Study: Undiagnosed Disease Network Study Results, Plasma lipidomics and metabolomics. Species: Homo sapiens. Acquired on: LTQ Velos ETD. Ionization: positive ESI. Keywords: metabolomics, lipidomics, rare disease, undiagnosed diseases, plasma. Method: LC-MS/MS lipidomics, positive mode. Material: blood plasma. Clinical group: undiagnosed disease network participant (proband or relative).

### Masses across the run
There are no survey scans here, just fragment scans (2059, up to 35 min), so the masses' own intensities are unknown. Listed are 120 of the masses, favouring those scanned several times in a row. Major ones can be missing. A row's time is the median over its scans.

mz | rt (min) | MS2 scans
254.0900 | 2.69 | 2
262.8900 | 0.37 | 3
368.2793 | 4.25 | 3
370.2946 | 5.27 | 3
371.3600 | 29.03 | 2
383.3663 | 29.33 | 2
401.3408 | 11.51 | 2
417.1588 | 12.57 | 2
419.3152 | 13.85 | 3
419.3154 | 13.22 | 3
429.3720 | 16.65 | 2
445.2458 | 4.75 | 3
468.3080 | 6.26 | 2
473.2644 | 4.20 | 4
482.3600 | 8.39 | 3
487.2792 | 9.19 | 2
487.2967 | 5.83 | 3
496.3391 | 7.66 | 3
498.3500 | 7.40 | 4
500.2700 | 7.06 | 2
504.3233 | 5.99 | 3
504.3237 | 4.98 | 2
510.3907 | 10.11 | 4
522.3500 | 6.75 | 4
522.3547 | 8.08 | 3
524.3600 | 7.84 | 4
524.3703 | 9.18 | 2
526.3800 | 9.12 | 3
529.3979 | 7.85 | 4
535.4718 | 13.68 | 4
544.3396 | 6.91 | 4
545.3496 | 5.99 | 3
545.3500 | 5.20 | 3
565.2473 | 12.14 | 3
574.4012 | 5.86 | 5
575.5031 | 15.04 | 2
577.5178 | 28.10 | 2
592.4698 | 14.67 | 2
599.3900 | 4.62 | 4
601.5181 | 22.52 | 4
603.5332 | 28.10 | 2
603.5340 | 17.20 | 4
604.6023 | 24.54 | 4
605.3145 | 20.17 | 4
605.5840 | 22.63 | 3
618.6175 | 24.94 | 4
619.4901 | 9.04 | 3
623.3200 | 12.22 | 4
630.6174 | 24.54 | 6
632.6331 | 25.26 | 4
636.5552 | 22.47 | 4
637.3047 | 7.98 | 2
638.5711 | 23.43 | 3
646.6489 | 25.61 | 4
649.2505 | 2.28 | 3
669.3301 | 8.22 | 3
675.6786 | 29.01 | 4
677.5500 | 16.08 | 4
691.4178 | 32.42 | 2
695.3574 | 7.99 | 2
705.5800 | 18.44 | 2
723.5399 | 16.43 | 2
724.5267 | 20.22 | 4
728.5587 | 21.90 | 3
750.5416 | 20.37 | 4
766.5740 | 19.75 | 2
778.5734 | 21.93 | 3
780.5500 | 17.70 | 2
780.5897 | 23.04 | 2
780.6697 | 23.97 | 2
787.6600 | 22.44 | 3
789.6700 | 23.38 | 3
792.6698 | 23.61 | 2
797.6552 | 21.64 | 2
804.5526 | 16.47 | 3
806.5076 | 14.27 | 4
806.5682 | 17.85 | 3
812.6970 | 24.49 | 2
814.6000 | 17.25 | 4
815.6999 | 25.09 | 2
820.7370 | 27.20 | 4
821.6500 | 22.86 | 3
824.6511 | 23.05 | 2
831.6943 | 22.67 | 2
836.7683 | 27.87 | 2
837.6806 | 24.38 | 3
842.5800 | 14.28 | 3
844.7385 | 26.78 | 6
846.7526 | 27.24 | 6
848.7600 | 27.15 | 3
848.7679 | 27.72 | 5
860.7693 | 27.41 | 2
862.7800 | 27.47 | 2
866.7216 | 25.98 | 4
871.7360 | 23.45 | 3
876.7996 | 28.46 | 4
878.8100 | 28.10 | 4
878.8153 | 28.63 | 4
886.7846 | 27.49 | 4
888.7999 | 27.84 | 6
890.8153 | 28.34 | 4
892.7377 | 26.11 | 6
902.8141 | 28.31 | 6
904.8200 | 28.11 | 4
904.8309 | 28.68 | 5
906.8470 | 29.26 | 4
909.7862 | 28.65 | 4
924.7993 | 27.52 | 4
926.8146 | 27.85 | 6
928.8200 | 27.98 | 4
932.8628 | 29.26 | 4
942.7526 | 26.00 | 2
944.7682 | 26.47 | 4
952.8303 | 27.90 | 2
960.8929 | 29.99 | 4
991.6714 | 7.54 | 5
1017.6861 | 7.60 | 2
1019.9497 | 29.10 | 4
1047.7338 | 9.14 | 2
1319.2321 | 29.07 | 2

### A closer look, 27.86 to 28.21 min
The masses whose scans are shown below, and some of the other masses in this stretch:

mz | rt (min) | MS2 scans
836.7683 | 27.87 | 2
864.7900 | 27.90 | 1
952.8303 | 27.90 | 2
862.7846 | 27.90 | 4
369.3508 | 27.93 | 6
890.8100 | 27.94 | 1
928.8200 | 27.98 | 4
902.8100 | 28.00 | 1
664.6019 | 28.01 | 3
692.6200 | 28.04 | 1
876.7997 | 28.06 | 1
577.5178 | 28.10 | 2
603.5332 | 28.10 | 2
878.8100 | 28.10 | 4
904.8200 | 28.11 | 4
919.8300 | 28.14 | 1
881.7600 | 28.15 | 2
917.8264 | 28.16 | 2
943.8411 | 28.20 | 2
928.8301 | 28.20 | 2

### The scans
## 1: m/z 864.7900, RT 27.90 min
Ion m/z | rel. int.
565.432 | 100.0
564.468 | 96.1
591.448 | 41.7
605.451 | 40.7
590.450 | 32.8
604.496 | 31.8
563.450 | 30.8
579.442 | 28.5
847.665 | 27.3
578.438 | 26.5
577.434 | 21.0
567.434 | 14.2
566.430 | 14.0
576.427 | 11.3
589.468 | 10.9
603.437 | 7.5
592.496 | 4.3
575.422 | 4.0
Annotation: Ion formula probably C54H104NO6+. The selected precursor is its M+2 isotope peak.

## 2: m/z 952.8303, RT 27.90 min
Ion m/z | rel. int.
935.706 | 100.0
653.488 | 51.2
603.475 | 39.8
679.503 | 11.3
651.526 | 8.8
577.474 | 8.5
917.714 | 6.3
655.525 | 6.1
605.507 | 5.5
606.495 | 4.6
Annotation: Composition C61H110NO6+; not identified further. A better scan would help confirm this. Much of the strong signal is not assigned to this ion.

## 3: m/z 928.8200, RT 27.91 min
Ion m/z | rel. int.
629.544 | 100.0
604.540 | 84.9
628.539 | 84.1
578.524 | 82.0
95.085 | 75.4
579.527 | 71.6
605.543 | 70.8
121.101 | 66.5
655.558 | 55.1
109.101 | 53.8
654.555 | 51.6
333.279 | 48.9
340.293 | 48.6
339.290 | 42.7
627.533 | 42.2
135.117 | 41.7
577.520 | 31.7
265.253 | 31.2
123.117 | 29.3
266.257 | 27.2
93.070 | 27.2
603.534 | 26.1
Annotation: Composition C59H108NO6+; not identified further. Confidence 0.98. Likely class: Glycerolipids. The selected precursor is its M+2 isotope peak.

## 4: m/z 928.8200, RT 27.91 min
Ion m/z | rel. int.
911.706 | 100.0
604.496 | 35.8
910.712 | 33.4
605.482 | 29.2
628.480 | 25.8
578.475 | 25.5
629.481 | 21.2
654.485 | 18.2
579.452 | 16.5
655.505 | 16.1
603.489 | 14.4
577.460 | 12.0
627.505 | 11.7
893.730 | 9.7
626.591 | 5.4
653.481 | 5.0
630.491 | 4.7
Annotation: Ion formula probably C59H108NO6+. The selected precursor is its M+2 isotope peak.

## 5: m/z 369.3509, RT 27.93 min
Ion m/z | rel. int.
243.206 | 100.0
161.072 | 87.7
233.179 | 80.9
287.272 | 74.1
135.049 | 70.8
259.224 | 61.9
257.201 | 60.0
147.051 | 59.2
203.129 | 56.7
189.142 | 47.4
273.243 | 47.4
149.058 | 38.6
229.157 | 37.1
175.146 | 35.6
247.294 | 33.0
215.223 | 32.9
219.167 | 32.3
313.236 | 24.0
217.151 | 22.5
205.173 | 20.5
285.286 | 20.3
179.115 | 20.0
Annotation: Ion formula probably C27H45+. A better scan would help confirm this. Much of the strong signal is not assigned to this ion.

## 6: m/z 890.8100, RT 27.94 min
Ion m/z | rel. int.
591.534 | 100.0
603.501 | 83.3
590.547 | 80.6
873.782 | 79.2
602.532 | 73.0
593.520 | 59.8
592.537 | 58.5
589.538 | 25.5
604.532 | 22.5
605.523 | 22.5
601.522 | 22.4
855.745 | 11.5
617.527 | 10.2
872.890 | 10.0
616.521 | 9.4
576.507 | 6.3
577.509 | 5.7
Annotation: Ion formula probably C56H106NO6+. The selected precursor is its M+2 isotope peak.

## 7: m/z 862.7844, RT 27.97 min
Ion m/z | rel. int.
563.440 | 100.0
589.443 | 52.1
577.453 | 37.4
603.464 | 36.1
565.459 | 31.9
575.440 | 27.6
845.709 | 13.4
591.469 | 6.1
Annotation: Composition C54H104NO6+; not identified further. A better scan would help confirm this. Much of the strong signal is not assigned to this ion.

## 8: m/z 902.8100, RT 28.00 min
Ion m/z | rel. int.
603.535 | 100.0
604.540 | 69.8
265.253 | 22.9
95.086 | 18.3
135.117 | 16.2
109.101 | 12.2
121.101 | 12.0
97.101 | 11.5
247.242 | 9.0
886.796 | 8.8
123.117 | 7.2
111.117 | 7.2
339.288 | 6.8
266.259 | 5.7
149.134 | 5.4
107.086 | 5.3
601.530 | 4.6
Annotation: Ion formula probably C57H106NO6+.

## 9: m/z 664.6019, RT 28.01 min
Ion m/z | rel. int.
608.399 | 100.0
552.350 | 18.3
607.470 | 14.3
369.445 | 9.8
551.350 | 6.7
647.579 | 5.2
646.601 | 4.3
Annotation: Ion formula probably C45H78NO2+. A better scan would help confirm this. Much of the strong signal is not assigned to this ion.

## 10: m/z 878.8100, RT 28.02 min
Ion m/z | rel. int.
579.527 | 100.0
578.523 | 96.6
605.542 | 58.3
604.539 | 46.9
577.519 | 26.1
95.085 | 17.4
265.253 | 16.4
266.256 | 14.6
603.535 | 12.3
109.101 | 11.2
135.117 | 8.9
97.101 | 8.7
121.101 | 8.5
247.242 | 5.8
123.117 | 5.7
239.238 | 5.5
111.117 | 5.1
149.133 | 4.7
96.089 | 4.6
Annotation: Ion formula probably C55H106NO6+. The selected precursor is its M+2 isotope peak.

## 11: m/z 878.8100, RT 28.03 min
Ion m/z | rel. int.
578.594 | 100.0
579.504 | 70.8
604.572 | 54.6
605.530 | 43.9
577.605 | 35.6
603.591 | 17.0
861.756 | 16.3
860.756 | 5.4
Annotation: Ion formula probably C55H106NO6+. The selected precursor is its M+2 isotope peak.

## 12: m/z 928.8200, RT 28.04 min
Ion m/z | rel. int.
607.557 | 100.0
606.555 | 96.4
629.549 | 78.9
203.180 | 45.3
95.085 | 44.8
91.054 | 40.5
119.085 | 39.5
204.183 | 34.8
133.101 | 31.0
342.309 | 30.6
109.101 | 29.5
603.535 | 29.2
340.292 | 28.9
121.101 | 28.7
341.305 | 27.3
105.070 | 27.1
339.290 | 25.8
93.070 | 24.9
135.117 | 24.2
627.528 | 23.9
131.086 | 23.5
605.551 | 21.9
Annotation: Composition C59H108NO6+; not identified further. Confidence 0.91. Likely class: Glycerolipids. The selected precursor is its M+2 isotope peak.

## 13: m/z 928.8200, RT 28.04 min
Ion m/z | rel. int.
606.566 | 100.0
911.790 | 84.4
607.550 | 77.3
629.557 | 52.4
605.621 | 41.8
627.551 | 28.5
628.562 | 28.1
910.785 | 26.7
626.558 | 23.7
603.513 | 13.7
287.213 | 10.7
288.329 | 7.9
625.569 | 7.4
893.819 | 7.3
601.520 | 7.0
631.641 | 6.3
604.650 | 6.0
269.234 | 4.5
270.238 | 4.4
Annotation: Ion formula probably C59H108NO6+. The selected precursor is its M+2 isotope peak.

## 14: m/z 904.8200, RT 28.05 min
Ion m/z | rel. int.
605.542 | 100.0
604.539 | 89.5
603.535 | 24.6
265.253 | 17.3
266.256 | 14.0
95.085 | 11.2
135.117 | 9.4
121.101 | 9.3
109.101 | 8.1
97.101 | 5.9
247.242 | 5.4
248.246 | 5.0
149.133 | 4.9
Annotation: Ion formula probably C57H108NO6+. The selected precursor is its M+2 isotope peak.

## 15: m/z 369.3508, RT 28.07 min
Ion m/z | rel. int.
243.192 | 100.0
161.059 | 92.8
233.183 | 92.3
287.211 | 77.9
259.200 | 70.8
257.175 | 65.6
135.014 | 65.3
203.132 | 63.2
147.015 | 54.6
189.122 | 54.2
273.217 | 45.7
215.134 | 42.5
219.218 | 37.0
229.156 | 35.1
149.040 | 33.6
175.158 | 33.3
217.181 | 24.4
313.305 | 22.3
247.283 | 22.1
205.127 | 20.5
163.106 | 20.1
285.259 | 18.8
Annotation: Composition C27H45+; not identified further. A better scan would help confirm this. Much of the strong signal is not assigned to this ion.

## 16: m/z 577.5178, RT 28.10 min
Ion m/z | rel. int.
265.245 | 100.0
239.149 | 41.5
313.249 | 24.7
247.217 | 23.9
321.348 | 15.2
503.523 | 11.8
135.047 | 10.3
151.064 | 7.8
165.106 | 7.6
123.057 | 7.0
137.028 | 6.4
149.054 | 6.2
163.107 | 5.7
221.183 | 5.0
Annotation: Composition C37H69O4+; not identified further. A better scan would help confirm this. Much of the strong signal is not assigned to this ion.

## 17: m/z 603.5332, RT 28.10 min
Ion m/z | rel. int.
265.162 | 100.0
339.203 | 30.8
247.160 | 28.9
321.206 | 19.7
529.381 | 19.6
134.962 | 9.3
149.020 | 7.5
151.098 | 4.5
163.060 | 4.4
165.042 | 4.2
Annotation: Ion formula probably C39H71O4+. A better scan would help confirm this. Much of the strong signal is not assigned to this ion.

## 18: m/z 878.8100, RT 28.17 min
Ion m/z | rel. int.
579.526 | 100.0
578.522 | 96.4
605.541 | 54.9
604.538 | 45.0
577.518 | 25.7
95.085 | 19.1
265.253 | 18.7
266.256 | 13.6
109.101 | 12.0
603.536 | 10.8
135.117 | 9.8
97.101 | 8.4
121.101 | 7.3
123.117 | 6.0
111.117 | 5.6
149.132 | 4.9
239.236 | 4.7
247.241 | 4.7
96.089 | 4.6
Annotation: Ion formula probably C55H106NO6+. The selected precursor is its M+2 isotope peak.

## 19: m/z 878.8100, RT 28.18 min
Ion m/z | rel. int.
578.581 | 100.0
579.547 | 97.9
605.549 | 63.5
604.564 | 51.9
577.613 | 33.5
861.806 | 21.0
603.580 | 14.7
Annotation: Ion formula probably C55H106NO6+. The selected precursor is its M+2 isotope peak.

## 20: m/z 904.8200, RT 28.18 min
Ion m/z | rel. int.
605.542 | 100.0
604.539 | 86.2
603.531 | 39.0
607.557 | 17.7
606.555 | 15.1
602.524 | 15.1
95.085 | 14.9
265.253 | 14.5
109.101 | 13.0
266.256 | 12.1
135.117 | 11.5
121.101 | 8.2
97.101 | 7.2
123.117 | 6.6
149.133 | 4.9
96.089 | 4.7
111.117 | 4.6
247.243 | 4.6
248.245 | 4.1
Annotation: Ion formula probably C57H108NO6+. The selected precursor is its M+2 isotope peak.

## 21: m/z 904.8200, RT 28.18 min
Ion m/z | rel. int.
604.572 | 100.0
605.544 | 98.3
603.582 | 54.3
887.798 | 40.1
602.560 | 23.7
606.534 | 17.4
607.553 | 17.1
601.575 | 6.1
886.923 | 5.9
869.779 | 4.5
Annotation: Ion formula probably C57H108NO6+. The selected precursor is its M+2 isotope peak.

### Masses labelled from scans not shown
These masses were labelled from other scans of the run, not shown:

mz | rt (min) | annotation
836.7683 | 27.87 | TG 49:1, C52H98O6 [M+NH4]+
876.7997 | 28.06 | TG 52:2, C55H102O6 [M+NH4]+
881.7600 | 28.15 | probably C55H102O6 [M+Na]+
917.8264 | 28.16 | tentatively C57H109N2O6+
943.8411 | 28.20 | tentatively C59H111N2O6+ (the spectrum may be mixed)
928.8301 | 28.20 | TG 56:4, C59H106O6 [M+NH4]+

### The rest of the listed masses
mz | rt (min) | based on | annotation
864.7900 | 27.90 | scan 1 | perhaps an isotope peak of C54H104NO6+
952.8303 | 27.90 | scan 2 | probably C61H110NO6+ (the spectrum may be mixed)
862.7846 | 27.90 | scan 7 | probably C54H104NO6+ (the spectrum may be mixed)
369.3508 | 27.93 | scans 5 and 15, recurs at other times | tentatively C27H45+ (the spectrum may be mixed) (perhaps background, or a peak's tail)
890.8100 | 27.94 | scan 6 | perhaps an isotope peak of C56H106NO6+
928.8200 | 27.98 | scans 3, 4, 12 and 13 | perhaps an isotope peak of C59H108NO6+
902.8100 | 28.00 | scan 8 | perhaps an isotope peak of C57H106NO6+
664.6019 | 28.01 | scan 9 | tentatively C45H78NO2+ (the spectrum may be mixed)
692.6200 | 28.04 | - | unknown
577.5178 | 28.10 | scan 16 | probably C37H69O4+ (the spectrum may be mixed)
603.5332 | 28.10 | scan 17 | tentatively C39H71O4+ (the spectrum may be mixed)
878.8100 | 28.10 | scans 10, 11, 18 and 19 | perhaps an isotope peak of C55H106NO6+
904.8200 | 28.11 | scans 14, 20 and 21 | perhaps an isotope peak of C57H108NO6+
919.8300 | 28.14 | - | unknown